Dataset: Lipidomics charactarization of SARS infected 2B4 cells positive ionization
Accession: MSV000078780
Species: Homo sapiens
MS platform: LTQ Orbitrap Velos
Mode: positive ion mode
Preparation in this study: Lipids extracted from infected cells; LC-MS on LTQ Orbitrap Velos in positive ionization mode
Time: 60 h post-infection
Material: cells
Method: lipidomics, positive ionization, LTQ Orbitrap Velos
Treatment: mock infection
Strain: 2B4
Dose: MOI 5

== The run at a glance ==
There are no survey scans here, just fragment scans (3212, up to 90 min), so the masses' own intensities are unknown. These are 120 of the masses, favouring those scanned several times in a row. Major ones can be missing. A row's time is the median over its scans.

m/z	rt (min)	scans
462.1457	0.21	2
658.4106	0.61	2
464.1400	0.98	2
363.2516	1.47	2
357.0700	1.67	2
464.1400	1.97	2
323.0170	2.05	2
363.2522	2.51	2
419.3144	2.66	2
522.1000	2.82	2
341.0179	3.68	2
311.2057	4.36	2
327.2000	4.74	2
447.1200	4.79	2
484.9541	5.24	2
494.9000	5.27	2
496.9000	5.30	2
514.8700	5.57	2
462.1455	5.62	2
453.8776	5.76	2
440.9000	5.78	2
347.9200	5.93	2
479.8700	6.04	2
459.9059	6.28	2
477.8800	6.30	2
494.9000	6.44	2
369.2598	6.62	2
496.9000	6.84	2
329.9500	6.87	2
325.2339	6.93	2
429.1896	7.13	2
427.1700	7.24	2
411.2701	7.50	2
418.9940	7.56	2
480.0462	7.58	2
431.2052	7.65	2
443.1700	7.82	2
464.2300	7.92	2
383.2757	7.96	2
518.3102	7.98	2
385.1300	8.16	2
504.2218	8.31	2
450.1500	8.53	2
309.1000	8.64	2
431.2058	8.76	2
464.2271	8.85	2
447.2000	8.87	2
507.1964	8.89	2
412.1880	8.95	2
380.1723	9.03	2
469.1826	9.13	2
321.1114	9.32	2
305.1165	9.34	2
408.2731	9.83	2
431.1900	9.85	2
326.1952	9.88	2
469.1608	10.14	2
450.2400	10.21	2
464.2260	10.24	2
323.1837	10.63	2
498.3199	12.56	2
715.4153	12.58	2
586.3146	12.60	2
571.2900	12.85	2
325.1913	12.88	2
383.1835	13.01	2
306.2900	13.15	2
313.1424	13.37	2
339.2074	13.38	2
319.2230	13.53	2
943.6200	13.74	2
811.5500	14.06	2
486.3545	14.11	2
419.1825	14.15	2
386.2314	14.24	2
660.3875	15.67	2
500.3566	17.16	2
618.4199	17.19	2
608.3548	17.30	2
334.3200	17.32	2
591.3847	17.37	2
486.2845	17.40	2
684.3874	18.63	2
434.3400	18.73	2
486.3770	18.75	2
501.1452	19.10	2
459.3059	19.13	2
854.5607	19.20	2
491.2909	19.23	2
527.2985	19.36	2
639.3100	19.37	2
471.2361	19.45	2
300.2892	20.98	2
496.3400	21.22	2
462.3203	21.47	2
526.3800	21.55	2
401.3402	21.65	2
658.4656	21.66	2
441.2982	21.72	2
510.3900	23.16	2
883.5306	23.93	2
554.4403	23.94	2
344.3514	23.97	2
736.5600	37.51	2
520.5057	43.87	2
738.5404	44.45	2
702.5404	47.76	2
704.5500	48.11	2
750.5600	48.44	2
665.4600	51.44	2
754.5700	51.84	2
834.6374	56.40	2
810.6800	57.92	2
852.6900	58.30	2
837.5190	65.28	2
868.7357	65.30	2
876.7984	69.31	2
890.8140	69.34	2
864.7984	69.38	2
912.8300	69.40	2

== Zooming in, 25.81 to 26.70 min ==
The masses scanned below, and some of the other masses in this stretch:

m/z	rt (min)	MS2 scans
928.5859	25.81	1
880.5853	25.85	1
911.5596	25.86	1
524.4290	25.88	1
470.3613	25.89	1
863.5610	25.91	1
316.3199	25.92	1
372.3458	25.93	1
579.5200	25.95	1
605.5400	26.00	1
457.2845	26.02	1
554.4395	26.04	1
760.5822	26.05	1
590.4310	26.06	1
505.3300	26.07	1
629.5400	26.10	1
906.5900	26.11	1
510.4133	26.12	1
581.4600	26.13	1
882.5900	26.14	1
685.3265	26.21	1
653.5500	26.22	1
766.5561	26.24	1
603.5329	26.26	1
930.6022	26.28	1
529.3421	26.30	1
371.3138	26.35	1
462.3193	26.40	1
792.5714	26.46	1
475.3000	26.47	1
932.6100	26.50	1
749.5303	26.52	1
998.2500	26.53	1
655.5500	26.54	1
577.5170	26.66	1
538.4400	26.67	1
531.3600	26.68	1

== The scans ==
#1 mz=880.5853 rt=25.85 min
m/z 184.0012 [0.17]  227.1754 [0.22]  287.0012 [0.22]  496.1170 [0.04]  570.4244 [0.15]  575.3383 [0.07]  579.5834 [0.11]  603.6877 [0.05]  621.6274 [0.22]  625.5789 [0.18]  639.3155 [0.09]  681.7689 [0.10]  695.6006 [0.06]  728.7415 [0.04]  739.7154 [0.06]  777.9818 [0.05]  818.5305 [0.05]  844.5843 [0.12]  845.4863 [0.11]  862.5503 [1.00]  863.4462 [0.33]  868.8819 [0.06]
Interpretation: Ion formula probably C45H87NO13P+. A better scan would help confirm this.

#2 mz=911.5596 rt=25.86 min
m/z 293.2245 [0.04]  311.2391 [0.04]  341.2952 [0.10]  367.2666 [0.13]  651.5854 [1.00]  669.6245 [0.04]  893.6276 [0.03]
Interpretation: A weak lead: PI 40:6, C49H83O13P, [M+H]+.

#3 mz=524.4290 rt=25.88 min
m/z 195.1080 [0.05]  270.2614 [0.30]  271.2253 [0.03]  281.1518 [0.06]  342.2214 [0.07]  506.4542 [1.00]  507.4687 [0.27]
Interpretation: Ion formula probably C31H58NO5+. A better scan would help confirm this. Some main peaks are unassigned, so the spectrum may be mixed.

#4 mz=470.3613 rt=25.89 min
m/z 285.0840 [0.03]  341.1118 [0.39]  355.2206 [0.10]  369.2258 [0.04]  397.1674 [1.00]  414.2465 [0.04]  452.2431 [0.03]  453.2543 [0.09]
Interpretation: Ion formula probably C30H48NO3+. A better scan would help confirm this. Some main peaks are unassigned, so the spectrum may be mixed.

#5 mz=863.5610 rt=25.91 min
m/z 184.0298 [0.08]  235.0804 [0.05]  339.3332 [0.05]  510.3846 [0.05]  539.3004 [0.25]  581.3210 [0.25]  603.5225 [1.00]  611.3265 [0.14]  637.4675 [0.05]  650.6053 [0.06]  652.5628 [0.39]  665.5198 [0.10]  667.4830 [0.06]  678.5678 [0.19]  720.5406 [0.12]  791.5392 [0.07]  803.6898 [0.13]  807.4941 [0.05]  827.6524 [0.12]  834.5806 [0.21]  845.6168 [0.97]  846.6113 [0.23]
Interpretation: Ion formula probably C45H84O13P+. A better scan would help confirm this.

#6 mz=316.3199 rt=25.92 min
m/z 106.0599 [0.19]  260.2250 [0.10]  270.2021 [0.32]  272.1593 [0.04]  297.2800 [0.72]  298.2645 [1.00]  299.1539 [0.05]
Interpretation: Ion formula probably C19H42NO2+. A better scan would help confirm this.

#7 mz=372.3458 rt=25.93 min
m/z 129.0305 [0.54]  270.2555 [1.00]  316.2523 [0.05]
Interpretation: Ion formula probably C22H46NO3+.

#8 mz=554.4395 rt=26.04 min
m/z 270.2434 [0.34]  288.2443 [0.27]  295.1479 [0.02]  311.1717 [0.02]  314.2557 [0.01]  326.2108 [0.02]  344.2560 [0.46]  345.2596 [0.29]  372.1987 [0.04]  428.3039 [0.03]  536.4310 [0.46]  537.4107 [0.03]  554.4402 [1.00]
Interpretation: Precursor loses H2O to 536.4310. Ion formula probably C32H60NO6+. A better scan would help confirm this.

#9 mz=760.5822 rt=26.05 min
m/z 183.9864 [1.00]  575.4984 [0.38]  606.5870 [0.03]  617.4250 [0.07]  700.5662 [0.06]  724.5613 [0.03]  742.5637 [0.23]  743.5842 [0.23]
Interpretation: Ion formula probably C42H83NO8P+.

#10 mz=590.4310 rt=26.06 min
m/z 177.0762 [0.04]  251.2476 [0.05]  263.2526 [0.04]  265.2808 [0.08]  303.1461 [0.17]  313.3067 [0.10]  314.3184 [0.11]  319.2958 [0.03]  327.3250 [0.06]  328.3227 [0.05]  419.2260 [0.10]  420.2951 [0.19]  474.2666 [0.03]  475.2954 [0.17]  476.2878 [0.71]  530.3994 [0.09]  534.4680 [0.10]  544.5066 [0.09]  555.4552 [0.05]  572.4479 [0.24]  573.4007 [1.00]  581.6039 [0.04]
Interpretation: Tentative formulas, best first: C34H60N3O3S+, score 0.11.

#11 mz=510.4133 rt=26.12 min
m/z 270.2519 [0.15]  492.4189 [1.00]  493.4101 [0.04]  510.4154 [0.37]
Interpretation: Ion formula probably C30H56NO5+. A better scan would help confirm this. Some main peaks are unassigned, so the spectrum may be mixed.

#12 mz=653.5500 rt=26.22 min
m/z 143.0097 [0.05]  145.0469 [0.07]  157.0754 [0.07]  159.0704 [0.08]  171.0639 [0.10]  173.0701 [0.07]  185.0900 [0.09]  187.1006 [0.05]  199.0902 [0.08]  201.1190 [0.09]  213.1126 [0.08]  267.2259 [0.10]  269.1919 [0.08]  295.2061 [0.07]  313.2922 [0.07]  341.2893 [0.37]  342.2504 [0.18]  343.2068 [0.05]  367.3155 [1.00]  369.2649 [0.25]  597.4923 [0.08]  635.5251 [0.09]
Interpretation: Ion formula probably C43H73O4+. A better scan would help confirm this. Some main peaks are unassigned, so the spectrum may be mixed.

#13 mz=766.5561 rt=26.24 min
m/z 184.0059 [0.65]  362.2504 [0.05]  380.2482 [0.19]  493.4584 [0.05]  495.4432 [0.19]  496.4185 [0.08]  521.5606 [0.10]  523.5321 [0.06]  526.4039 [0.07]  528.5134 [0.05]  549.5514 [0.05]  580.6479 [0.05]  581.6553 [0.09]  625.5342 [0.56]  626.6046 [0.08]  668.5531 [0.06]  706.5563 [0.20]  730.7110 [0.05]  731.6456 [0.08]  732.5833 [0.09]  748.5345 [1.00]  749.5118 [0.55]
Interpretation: Precursor loses C2H8NO4P to 625.5342. Ion formula probably C40H81NO10P+. A better scan would help confirm this.

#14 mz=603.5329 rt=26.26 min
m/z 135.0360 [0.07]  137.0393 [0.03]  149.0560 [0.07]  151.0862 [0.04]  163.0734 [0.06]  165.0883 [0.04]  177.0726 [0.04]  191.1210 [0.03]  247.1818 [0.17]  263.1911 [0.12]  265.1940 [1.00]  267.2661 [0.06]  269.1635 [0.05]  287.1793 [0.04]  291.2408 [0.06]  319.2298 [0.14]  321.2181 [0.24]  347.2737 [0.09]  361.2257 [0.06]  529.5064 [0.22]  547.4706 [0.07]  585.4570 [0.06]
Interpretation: Ion formula probably C39H71O4+.

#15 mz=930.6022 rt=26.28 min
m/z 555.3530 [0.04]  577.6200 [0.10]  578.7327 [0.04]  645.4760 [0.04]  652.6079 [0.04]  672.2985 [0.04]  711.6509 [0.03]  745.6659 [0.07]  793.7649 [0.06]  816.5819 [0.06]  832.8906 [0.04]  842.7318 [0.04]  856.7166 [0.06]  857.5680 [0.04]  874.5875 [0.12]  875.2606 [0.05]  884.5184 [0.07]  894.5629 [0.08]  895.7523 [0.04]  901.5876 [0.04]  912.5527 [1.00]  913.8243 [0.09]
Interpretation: Ion formula probably C49H89NO13P+. Another ion of the same compound would help confirm this. Some main peaks are unassigned, so the spectrum may be mixed.

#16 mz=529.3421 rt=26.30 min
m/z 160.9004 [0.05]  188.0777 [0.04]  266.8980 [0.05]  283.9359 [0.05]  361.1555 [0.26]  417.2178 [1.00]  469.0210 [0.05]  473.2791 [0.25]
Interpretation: Precursor loses C4H8 to 473.2791. Ion formula probably C32H50O4P+.

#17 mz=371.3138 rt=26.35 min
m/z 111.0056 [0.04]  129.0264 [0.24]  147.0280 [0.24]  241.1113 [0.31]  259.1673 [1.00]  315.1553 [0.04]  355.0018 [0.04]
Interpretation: Ion formula C22H43O4+; adduct and structure open. A better scan would help confirm this. Some main peaks are unassigned, so the spectrum may be mixed.

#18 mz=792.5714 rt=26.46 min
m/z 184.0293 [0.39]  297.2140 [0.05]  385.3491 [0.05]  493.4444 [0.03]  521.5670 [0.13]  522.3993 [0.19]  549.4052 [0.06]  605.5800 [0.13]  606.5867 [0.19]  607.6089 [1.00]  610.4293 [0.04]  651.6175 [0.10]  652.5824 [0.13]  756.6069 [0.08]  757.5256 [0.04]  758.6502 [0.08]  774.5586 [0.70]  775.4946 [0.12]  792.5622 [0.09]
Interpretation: Precursor loses H2O to 774.5586. Ion formula probably C42H83NO10P+. A better scan would help confirm this.

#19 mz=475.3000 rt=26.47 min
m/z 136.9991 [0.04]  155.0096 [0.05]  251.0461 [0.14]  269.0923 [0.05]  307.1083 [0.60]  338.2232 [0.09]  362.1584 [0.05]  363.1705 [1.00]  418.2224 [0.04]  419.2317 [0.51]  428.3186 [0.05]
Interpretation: Likely formula C28H43O4P ([M+H]+, ion C28H44O4P+).
Possible structures for C28H43O4P [M+H]+ (probability): bis(2,4-ditert-butylphenyl) hydrogen phosphate, CC(C)(C)c1ccc(OP(=O)(O)Oc2ccc(C(C)(C)C)cc2C(C)(C)C)c(C(C)(C)C)c1, p=0.25; bis(3,5-ditert-butyl-4-hydroxyphenyl)phosphinic acid, CC(C)(C)c1cc(P(=O)(O)c2cc(C(C)(C)C)c(O)c(C(C)(C)C)c2)cc(C(C)(C)C)c1O, p=0.05; CC(C)(C)c1cc(-c2cc(C(C)(C)C)cc(C(C)(C)C)c2OP(O)O)c(O)c(C(C)(C)C)c1, p=0.04; bis(3,5-ditert-butylphenyl) hydrogen phosphate, CC(C)(C)c1cc(OP(=O)(O)Oc2cc(C(C)(C)C)cc(C(C)(C)C)c2)cc(C(C)(C)C)c1, p=0.03; CC(C)(C)c1cc(OPOc2cc(C(C)(C)C)c(O)c(C(C)(C)C)c2)cc(C(C)(C)C)c1O (in silico), p=0.03; not listed, p=0.60

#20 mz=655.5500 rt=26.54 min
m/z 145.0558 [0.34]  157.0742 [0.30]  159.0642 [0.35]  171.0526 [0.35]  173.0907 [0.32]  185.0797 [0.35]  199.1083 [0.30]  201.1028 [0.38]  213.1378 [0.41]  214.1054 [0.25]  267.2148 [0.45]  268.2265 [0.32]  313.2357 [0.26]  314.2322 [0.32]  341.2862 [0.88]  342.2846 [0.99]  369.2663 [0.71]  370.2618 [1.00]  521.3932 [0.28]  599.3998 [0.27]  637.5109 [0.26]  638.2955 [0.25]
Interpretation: Ion formula probably C43H73O4+. What was isolated is the M+2 isotope of that ion.

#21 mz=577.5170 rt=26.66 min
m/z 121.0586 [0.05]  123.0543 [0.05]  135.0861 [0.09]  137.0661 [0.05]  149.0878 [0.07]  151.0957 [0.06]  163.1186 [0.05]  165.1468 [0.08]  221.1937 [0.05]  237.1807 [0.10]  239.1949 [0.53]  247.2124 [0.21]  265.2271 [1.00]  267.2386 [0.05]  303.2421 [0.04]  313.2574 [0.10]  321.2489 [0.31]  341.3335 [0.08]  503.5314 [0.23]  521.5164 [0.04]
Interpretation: Ion formula probably C37H69O4+. A better scan would help confirm this. Some main peaks are unassigned, so the spectrum may be mixed.

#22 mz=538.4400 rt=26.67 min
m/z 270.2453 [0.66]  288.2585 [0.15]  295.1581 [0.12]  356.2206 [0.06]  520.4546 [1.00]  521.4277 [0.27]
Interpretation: Ion formula probably C32H60NO5+. A better scan would help confirm this.

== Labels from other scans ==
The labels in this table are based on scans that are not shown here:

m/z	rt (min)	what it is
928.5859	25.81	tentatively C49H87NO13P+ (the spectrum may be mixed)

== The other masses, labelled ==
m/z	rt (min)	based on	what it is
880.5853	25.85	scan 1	tentatively C45H87NO13P+
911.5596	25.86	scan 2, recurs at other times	tentatively PI 40:6, C49H83O13P [M+H]+ (perhaps background, or a peak's tail)
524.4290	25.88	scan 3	tentatively C31H58NO5+ (the spectrum may be mixed)
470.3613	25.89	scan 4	tentatively C30H48NO3+ (the spectrum may be mixed)
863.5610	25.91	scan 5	tentatively C45H84O13P+
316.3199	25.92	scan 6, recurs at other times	tentatively C19H42NO2+ (perhaps background, or a peak's tail)
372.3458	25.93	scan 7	tentatively C22H46NO3+
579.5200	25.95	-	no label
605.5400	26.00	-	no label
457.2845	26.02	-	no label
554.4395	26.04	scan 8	tentatively C32H60NO6+
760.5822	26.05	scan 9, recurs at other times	tentatively C42H83NO8P+ (perhaps background, or a peak's tail)
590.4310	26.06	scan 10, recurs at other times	no label (perhaps background, or a peak's tail)
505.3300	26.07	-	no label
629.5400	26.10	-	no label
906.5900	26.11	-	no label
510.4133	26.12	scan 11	tentatively C30H56NO5+ (the spectrum may be mixed)
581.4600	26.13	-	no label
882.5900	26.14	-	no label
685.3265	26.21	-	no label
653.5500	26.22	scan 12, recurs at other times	tentatively C43H73O4+ (the spectrum may be mixed) (perhaps background, or a peak's tail)
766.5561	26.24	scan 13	tentatively C40H81NO10P+
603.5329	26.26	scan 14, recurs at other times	tentatively C39H71O4+ (perhaps background, or a peak's tail)
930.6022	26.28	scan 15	tentatively C49H89NO13P+ (the spectrum may be mixed)
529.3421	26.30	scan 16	tentatively C32H50O4P+
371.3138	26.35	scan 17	probably C22H43O4+ (the spectrum may be mixed)
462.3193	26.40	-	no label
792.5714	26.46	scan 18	tentatively C42H83NO10P+
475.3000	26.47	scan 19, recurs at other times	probably C28H43O4P [M+H]+ (perhaps background, or a peak's tail)
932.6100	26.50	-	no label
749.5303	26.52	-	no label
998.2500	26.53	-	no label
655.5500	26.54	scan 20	perhaps an isotope peak of C43H73O4+
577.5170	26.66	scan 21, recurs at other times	tentatively C37H69O4+ (the spectrum may be mixed) (perhaps background, or a peak's tail)
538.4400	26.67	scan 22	tentatively C32H60NO5+
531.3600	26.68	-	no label